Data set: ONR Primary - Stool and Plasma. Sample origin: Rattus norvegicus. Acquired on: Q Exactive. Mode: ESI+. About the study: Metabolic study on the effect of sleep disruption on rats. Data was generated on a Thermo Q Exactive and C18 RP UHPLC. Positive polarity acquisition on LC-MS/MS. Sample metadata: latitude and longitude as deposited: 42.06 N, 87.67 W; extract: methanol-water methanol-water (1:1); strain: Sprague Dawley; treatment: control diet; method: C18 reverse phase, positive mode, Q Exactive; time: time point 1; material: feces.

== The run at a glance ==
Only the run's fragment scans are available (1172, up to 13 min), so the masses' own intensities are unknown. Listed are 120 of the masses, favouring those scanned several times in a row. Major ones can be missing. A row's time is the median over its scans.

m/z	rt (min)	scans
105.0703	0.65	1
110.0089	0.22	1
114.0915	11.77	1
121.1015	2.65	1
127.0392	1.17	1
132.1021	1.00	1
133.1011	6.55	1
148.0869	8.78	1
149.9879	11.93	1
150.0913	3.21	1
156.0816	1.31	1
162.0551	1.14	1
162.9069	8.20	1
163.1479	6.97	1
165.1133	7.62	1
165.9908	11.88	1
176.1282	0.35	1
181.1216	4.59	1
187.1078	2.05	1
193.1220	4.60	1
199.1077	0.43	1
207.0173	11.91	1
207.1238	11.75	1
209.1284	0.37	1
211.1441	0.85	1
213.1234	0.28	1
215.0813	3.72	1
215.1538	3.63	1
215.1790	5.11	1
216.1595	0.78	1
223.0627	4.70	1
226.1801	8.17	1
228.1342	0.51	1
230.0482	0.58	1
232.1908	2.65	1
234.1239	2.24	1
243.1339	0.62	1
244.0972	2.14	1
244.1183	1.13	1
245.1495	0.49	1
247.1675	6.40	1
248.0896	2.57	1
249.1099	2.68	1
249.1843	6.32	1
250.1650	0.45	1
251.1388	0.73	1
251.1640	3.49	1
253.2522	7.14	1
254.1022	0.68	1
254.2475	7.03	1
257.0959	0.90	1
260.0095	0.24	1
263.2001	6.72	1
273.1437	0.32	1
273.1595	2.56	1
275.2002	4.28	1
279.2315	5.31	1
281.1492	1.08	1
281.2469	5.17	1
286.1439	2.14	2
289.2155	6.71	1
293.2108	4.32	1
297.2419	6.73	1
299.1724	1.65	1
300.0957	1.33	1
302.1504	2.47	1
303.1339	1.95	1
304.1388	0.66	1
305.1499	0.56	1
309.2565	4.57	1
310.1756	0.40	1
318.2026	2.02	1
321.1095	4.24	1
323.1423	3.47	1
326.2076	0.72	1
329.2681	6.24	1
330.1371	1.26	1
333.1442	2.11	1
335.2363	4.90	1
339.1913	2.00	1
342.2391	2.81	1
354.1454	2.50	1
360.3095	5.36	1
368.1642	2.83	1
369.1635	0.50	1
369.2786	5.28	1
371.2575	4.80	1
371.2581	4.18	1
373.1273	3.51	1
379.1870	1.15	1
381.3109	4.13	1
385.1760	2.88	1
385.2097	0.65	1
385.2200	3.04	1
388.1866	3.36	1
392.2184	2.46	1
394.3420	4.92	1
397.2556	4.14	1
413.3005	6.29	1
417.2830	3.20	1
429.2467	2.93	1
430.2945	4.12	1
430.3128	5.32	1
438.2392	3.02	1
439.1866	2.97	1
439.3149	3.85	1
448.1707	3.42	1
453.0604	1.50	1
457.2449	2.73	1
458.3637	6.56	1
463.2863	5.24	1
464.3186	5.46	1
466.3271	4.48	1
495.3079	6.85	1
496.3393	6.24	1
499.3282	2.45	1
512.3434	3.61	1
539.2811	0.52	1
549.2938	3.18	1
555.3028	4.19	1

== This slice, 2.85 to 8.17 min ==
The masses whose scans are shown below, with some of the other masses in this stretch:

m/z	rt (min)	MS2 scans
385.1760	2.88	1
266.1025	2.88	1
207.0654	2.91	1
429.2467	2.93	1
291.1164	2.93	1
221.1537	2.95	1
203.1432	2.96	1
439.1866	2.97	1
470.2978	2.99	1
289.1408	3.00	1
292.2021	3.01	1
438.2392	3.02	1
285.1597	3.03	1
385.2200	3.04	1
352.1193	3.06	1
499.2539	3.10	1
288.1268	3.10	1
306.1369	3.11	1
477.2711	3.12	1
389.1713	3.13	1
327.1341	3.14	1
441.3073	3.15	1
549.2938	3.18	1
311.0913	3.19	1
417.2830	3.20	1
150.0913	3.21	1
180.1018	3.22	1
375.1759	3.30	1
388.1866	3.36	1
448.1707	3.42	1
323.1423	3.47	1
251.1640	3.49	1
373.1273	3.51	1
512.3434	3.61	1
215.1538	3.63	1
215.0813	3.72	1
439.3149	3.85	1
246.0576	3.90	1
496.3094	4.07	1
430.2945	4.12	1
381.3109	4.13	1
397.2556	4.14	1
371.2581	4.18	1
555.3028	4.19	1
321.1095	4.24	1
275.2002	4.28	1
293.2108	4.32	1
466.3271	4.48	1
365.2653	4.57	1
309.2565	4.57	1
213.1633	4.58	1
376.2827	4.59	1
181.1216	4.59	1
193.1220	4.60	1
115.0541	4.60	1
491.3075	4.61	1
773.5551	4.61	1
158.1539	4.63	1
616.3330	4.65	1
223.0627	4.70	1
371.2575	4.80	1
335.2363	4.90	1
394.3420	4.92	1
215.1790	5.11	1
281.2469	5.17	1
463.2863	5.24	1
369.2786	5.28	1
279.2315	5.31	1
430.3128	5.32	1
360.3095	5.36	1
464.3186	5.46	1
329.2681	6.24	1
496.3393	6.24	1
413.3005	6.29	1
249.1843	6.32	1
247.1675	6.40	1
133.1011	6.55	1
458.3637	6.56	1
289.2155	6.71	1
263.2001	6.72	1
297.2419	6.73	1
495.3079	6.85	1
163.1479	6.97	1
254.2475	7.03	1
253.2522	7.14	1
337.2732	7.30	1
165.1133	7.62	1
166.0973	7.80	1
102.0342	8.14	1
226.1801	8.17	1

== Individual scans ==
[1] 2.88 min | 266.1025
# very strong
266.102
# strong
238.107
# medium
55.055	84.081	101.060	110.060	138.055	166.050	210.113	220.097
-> The ion is C13H16NO5+.
Peak formulas, by exact mass:
  55.055 = C4H7+
  84.081 = C5H10N+
  101.060 = C5H9O2+
  110.060 = C6H8NO+
  138.055 = C7H8NO2+
  166.050 = C8H8NO3+
  210.113 = C11H16NO3+ loss of C2O2
  220.097 = C12H14NO3+ loss of CH2O2
  238.107 = C12H16NO4+ loss of CO
  266.102 = precursor

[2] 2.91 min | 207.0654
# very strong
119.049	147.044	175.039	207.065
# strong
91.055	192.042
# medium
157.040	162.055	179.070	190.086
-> [M+H-H2O]+ of Sinapic acid (C11H12O5); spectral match. COc1cc(C=CC(=O)O)cc(OC)c1O.
Peak formulas, by exact mass:
  91.055 = C7H7+ benzyl/tropylium
  119.049 = C8H7O+ loss of C3H4O3
  147.044 = C9H7O2+ coumaroyl acylium
  175.039 = C10H7O3+ loss of CH4O
  179.070 = C10H11O3+ loss of CO
  192.042 = C10H8O4+•
  207.065 = precursor

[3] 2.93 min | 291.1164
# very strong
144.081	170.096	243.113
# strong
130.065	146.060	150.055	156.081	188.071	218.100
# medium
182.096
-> Likely formula C15H18N2O2S ([M+H]+, ion C15H19N2O2S+).
Structure candidates for C15H18N2O2S [M+H]+, most likely first:
  CSCCC1NC(C(=O)O)Cc2c1[nH]c1ccccc21 (in silico): 0.19
  other: 0.81
Peak formulas, by exact mass:
  130.065 = C9H8N+
  144.081 = C10H10N+
  146.060 = C9H8NO+
  150.055 = C8H8NO2+
  156.081 = C11H10N+
  170.096 = C12H12N+
  182.096 = C13H12N+
  188.071 = C11H10NO2+
  218.100 = C13H16NS+ loss of C2H3NO2
  243.113 = C14H15N2O2+ loss of CH4S

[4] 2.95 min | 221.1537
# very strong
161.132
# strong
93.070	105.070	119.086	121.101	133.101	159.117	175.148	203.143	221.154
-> Likely formula C14H20O2 ([M+H]+, ion C14H21O2+).
Peak formulas, by exact mass:
  93.070 = C7H9+
  105.070 = C8H9+
  119.086 = C9H11+
  121.101 = C9H13+
  133.101 = C10H13+ loss of C4H8O2
  159.117 = C12H15+ loss of C2H6O2
  161.132 = C12H17+ loss of C2H4O2
  175.148 = C13H19+ loss of CH2O2
  203.143 = C14H19O+ loss of H2O
  221.154 = precursor

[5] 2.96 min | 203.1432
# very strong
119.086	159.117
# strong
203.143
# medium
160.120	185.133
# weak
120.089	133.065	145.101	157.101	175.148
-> Elutes with scan 4, and together they fit one molecule, C14H20O2, as [M+H]+ there and [M+H-H2O]+ here. That would make the ion C14H19O+.
Peak formulas, by exact mass:
  119.086 = C9H11+ loss of C5H8O
  159.117 = C12H15+ loss of C2H4O
  185.133 = C14H17+ loss of H2O
  203.143 = precursor

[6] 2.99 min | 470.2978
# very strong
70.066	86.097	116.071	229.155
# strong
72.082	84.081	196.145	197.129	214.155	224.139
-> Likely formula C22H39N5O6 ([M+H]+, ion C22H40N5O6+).
Structure candidates for C22H39N5O6 [M+H]+, most likely first:
  Gln-Leu-Leu-Pro, CC(C)CC(NC(=O)C(N)CCC(N)=O)C(=O)NC(CC(C)C)C(=O)N1CCCC1C(=O)O: 0.08
  CCC(C)C(NC(=O)C(N)CCC(N)=O)C(=O)NC(CC(C)C)C(=O)N1CCCC1C(=O)O (in silico): 0.05
  other: 0.87
Peak formulas, by exact mass:
  70.066 = C4H8N+
  72.082 = C4H10N+
  84.081 = C5H10N+
  86.097 = C5H12N+
  116.071 = C5H10NO2+
  196.145 = C10H18N3O+
  197.129 = C10H17N2O2+
  214.155 = C10H20N3O2+
  224.139 = C11H18N3O2+
  229.155 = C11H21N2O3+

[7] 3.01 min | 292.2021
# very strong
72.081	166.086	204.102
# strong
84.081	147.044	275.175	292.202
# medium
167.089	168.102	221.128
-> The ion is C16H26N3O2+.
Peak formulas, by exact mass:
  72.081 = C4H10N+
  84.081 = C5H10N+
  147.044 = C9H7O2+
  166.086 = C9H12NO2+
  168.102 = C9H14NO2+
  204.102 = C12H14NO2+ loss of C4H12N2
  221.128 = C12H17N2O2+ loss of C4H9N
  275.175 = C16H23N2O2+ loss of NH3
  292.202 = precursor

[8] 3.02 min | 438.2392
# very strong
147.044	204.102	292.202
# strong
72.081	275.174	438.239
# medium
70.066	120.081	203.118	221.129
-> Level 3: C25H31N3O4 | [M+H]+ | Dicoumaroyl Spermidine or isomer | O=C(C=Cc1ccc(O)cc1)NCCCCNCCCNC(=O)C=Cc1ccc(O)cc1.
Peak formulas, by exact mass:
  72.081 = C4H10N+
  147.044 = C9H7O2+
  203.118 = C12H15N2O+
  204.102 = C12H14NO2+
  221.129 = C12H17N2O2+
  292.202 = C16H26N3O2+
  438.239 = precursor

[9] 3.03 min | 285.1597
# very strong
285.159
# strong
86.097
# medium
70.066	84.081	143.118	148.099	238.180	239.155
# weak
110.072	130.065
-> The ion is C17H21N2O2+.
Structure candidates for C17H20N2O2 [M+H]+, most likely first:
  3-phenyl-2-(3-pyridin-3-ylpropylamino)propanoic acid, O=C(O)C(Cc1ccccc1)NCCCc1cccnc1: 0.24
  other: 0.76
Peak formulas, by exact mass:
  70.066 = C4H8N+
  84.081 = C5H10N+
  86.097 = C5H12N+
  130.065 = C9H8N+
  143.118 = C7H15N2O+
  148.099 = C9H12N2+•
  239.155 = C16H19N2+ loss of CH2O2
  285.159 = precursor

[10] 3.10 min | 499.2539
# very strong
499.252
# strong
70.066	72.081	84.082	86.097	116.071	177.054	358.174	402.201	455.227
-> Likely formula C24H36N4O6 ([M+Na]+, ion C24H36N4NaO6+).
Structure candidates for C24H36N4O6 [M+Na]+, most likely first:
  CCC(C)C(N)C(=O)NC(C(=O)NC(Cc1ccccc1)C(=O)N1CCCC1C(=O)O)C(C)O (in silico): 0.10
  CCC(C)C(NC(=O)C(N)C(C)O)C(=O)NC(Cc1ccccc1)C(=O)N1CCCC1C(=O)O (in silico): 0.04
  other: 0.86
Peak formulas, by exact mass:
  70.066 = C4H8N+
  72.081 = C4H10N+
  84.082 = C5H10N+
  86.097 = C5H12N+
  116.071 = C5H10NO2+
  177.054 = C10H9O3+
  358.174 = C17H25N3NaO4+
  402.201 = C19H29N3NaO5+ loss of C5H7NO
  455.227 = C22H32N4NaO5+ loss of C2H4O
  499.252 = precursor

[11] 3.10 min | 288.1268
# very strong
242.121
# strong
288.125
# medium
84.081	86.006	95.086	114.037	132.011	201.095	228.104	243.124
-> The ion is C13H22NO4S+.
Peak formulas, by exact mass:
  84.081 = C5H10N+
  86.006 = C3H4NS+
  95.086 = C7H11+
  114.037 = C5H8NS+
  132.011 = C4H6NO2S+
  201.095 = C10H17O2S+ loss of C3H5NO2
  242.121 = C12H20NO2S+ loss of CH2O2
  288.125 = precursor

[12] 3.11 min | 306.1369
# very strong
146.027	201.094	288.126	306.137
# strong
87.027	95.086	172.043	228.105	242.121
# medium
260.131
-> Likely formula C13H23NO5S ([M+H]+, ion C13H24NO5S+). Likely class: Carboxylic acids and derivatives.
Peak formulas, by exact mass:
  87.027 = C4H7S+
  95.086 = C7H11+
  146.027 = C5H8NO2S+
  172.043 = C7H10NO2S+
  201.094 = C10H17O2S+
  228.105 = C11H18NO2S+ loss of C2H6O3
  242.121 = C12H20NO2S+ loss of CH2O2 + H2O
  260.131 = C12H22NO3S+ loss of CH2O2
  288.126 = C13H22NO4S+ loss of H2O
  306.137 = precursor

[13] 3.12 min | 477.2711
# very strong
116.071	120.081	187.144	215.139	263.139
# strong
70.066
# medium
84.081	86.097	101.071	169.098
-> Appears at about the same time as scan 10, and together they fit one molecule, C24H36N4O6, as [M+Na]+ there and [M+H]+ here. So this ion is probably C24H37N4O6+.
Structure candidates for C24H36N4O6 [M+H]+, most likely first:
  CCC(C)C(NC(=O)C(N)C(C)O)C(=O)NC(Cc1ccccc1)C(=O)N1CCCC1C(=O)O (in silico): 0.19
  CC(C)CC(NC(=O)C(N)C(C)O)C(=O)NC(Cc1ccccc1)C(=O)N1CCCC1C(=O)O (in silico): 0.03
  other: 0.78
Peak formulas, by exact mass:
  70.066 = C4H8N+
  84.081 = C5H10N+
  86.097 = C5H12N+
  101.071 = C4H9N2O+
  116.071 = C5H10NO2+
  120.081 = C8H10N+
  169.098 = C8H13N2O2+
  187.144 = C9H19N2O2+
  215.139 = C10H19N2O3+
  263.139 = C14H19N2O3+

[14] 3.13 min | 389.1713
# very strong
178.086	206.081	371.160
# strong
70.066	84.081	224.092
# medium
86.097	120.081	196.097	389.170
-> The ion is C20H25N2O6+.
Peak formulas, by exact mass:
  70.066 = C4H8N+
  84.081 = C5H10N+
  86.097 = C5H12N+
  120.081 = C8H10N+
  178.086 = C10H12NO2+
  196.097 = C10H14NO3+
  206.081 = C11H12NO3+
  224.092 = C11H14NO4+
  371.160 = C20H23N2O5+ loss of H2O
  389.170 = precursor

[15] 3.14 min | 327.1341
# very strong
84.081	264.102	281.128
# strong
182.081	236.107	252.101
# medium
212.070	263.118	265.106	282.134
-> Likely formula C18H18N2O4 ([M+H]+, ion C18H19N2O4+).
Structure candidates for C18H18N2O4 [M+H]+, most likely first:
  NC(CCCCN1C(=O)c2cccc3cccc(c23)C1=O)C(=O)O (in silico): 0.18
  other: 0.82
Peak formulas, by exact mass:
  84.081 = C5H10N+
  182.081 = C9H12NO3+
  212.070 = C13H10NO2+
  236.107 = C16H14NO+ loss of C2H5NO3
  252.101 = C16H14NO2+ loss of C2H5NO2
  263.118 = C17H15N2O+ loss of CH2O2 + H2O
  264.102 = C17H14NO2+ loss of CH5NO2
  281.128 = C17H17N2O2+ loss of CH2O2

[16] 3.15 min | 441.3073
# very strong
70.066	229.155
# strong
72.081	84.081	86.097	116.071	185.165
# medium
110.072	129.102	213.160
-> Likely formula C22H40N4O5 ([M+H]+, ion C22H41N4O5+).
Peak formulas, by exact mass:
  70.066 = C4H8N+
  72.081 = C4H10N+
  84.081 = C5H10N+
  86.097 = C5H12N+
  110.072 = C5H8N3+
  116.071 = C5H10NO2+
  129.102 = C6H13N2O+
  185.165 = C10H21N2O+
  213.160 = C11H21N2O2+
  229.155 = C11H21N2O3+

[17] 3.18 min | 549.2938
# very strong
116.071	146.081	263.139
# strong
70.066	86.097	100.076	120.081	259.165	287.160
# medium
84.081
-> Likely formula C27H40N4O8 ([M+H]+, ion C27H41N4O8+).
Peak formulas, by exact mass:
  70.066 = C4H8N+
  84.081 = C5H10N+
  86.097 = C5H12N+
  100.076 = C5H10NO+
  116.071 = C5H10NO2+
  120.081 = C8H10N+
  146.081 = C6H12NO3+
  259.165 = C12H23N2O4+
  263.139 = C14H19N2O3+
  287.160 = C13H23N2O5+

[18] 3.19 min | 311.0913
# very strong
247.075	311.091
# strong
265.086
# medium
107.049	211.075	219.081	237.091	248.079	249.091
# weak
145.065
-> Likely formula C18H14O5 ([M+H]+, ion C18H15O5+).
Peak formulas, by exact mass:
  107.049 = C7H7O+
  211.075 = C14H11O2+
  219.081 = C16H11O+ loss of C2H4O4
  237.091 = C16H13O2+ loss of C2H2O3
  247.075 = C17H11O2+ loss of CH2O2 + H2O
  249.091 = C17H13O2+ loss of CH2O3
  265.086 = C17H13O3+ loss of CH2O2
  311.091 = precursor

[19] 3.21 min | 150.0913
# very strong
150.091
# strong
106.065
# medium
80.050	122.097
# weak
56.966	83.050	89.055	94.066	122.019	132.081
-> The ion is C9H12NO+.
Peak formulas, by exact mass:
  80.050 = C5H6N+ loss of C4H6O
  83.050 = C5H7O+ loss of C4H5N
  94.066 = C6H8N+ loss of C3H4O
  106.065 = C7H8N+ loss of C2H4O
  122.097 = C8H12N+ loss of CO
  132.081 = C9H10N+ loss of H2O
  150.091 = precursor

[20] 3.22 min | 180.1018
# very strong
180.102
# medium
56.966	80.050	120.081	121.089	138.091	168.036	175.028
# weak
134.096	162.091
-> The ion is C10H14NO2+.
Peak formulas, by exact mass:
  80.050 = C5H6N+
  120.081 = C8H10N+ loss of C2H4O2
  121.089 = C8H11N+•
  134.096 = C9H12N+ loss of CH2O2
  138.091 = C8H12NO+ loss of C2H2O
  180.102 = precursor

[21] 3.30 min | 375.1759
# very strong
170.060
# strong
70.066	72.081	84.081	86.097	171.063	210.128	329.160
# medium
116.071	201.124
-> Formula candidates: C16H27N2O8+, score 0.60. The first would be C16H26N2O8 as [M+H]+. Assuming C16H27N2O8+: fragments: 210.128 C15H16N+, 201.124 C9H17N2O3+, 170.060 C11H8NO+, 116.071 C5H10NO2+, 86.097 C5H12N+, 84.081 C5H10N+, 72.081 C4H10N+, 70.066 C4H8N+.

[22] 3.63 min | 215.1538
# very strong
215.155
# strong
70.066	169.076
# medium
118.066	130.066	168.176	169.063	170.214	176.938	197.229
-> Low-mass fragments fit 130.066 C9H8N+, 118.066 C8H8N+, 70.066 C4H8N+. Commonly read as 130.066 (indole methylene), 70.066 (proline immonium), though other structures fit.

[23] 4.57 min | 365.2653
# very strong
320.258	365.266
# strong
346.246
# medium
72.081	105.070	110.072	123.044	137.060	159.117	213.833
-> Low-mass fragments fit 159.117 C12H15+, 105.070 C8H9+, 72.081 C4H10N+.

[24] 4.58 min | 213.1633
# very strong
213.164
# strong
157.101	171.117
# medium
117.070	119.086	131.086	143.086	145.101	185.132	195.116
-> Neutral losses: C2H4 to 185.132, C3H6 to 171.117, C4H8 to 157.101, C5H8 to 145.101. Low-mass fragments fit 171.117 C13H15+, 157.101 C12H13+, 145.101 C11H13+, 143.086 C11H11+, 131.086 C10H11+, 119.086 C9H11+, 117.070 C9H9+.

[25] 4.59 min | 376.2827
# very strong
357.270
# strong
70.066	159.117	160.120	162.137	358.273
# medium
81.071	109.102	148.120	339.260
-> Tentative composition C23H38NO3+. Much of the strong signal is not assigned to this ion.

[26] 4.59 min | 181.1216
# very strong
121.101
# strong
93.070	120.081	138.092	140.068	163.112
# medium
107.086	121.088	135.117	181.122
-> Formula candidates: C11H17O2+, score 0.86. Assuming C11H17O2+: assigned product ions: 163.112 C11H15O+, 135.117 C10H15+, 121.101 C9H13+, 107.086 C8H11+, 93.070 C7H9+. Neutral losses: H2O to 163.112, CH2O2 to 135.117, C2H4O2 to 121.101.

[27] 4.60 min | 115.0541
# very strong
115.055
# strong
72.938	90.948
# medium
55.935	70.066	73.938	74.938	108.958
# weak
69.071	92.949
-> Unknown.

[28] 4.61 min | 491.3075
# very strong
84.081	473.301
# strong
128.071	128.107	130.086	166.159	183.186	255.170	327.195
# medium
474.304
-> Low-mass fragments fit 166.159 C11H20N+, 130.086 C6H12NO2+, 128.107 C7H14NO+, 128.071 C6H10NO2+, 84.081 C5H10N+. Commonly read as 84.081 (lysine or pipecolate immonium), though other structures fit.

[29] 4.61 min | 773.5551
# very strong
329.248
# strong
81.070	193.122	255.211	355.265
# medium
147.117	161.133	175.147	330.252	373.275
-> Low-mass fragments fit 161.133 C12H17+, 147.117 C11H15+, 81.070 C6H9+.

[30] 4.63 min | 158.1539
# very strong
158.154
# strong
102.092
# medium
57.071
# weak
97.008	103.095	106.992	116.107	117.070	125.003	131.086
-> Likely formula C9H19NO ([M+H]+, ion C9H20NO+). A better scan would help confirm this.
Peak formulas, by exact mass:
  57.071 = C4H9+
  102.092 = C5H12NO+ loss of C4H8
  158.154 = precursor

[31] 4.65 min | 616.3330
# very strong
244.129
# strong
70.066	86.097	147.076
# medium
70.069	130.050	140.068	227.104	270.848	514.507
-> Low-mass fragments fit 147.076 C5H11N2O3+, 130.050 C5H8NO3+, 86.097 C5H12N+, 70.066 C4H8N+. Commonly read as 86.097 (leucine or isoleucine immonium), 70.066 (proline immonium), though other structures fit.

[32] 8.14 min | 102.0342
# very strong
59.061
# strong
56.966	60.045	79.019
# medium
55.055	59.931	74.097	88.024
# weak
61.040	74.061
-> Unassigned.

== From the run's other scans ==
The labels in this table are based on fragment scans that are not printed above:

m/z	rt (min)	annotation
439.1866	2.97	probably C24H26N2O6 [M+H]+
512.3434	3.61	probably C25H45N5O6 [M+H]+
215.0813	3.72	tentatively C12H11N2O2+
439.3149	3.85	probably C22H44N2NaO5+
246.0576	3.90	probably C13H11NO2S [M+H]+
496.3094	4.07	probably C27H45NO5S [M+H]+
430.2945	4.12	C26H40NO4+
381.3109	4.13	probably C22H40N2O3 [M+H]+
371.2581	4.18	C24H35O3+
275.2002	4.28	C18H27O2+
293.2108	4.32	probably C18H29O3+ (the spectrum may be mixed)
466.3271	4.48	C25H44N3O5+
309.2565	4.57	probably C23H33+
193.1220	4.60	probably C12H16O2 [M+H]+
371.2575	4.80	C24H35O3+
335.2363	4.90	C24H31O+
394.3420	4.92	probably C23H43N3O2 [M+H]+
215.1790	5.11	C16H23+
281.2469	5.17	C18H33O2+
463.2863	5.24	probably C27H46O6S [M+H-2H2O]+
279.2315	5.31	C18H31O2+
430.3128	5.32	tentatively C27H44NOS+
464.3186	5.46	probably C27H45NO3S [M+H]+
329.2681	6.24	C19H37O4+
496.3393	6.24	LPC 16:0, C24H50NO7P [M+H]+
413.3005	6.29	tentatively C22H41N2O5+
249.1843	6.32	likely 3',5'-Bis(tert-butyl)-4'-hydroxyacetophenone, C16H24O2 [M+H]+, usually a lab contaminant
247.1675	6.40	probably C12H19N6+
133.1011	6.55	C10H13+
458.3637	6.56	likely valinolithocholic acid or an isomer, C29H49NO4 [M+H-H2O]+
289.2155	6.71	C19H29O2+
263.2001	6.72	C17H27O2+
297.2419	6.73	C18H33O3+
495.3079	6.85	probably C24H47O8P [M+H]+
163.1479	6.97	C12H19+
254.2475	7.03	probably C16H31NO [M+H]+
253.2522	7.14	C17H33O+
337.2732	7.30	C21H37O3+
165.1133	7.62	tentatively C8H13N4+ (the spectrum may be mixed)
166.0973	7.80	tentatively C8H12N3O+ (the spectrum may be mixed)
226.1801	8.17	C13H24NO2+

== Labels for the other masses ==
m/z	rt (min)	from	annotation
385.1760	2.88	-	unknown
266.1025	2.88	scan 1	C13H16NO5+
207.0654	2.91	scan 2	putatively Sinapic acid, C11H12O5 [M+H-H2O]+
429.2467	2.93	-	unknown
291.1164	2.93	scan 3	probably C15H18N2O2S [M+H]+
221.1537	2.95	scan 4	probably C14H20O2 [M+H]+
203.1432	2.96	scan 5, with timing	probably [M+H-H2O]+ of the molecule that gives 221.1537 (C14H20O2)
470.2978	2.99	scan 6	probably C22H39N5O6 [M+H]+
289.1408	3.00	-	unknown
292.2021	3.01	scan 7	C16H26N3O2+
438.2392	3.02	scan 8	tentatively Dicoumaroyl Spermidine or an isomer, C25H31N3O4 [M+H]+
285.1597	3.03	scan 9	C17H21N2O2+
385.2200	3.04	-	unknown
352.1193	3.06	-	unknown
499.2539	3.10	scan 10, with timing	probably [M+Na]+ of the molecule that gives 477.2711 (C24H36N4O6)
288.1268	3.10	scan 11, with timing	probably [M+H-H2O]+ of the molecule that gives 306.1369 (C13H23NO5S)
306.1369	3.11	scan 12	probably C13H23NO5S [M+H]+
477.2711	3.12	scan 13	probably C24H36N4O6 [M+H]+
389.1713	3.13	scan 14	C20H25N2O6+
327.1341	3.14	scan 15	probably C18H18N2O4 [M+H]+
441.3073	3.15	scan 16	probably C22H40N4O5 [M+H]+
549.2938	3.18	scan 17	probably C27H40N4O8 [M+H]+
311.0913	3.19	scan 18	probably C18H14O5 [M+H]+
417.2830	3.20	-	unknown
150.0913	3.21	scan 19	C9H12NO+
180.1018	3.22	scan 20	C10H14NO2+
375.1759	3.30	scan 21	unknown
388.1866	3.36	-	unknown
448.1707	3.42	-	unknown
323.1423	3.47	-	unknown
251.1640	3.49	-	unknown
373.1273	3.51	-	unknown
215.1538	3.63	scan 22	unknown
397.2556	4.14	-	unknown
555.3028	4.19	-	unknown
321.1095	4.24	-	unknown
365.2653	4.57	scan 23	unknown
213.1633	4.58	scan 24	unknown
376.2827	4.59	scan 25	tentatively C23H38NO3+ (the spectrum may be mixed)
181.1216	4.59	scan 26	unknown
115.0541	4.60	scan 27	unknown
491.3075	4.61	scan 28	unknown
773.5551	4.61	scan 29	unknown
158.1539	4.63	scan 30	probably C9H19NO [M+H]+
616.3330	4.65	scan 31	unknown
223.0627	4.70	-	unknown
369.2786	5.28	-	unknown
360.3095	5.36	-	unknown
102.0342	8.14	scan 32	unknown

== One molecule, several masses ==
- At 2.95 min, 2 masses probably come from one molecule, C14H20O2: 221.1537 [M+H]+ and 203.1432 [M+H-H2O]+.
- At 3.11 min, 2 masses probably come from one molecule, C13H23NO5S: 306.1369 [M+H]+ and 288.1268 [M+H-H2O]+.
- At 3.12 min, 2 masses probably come from one molecule, C24H36N4O6: 477.2711 [M+H]+ and 499.2539 [M+Na]+.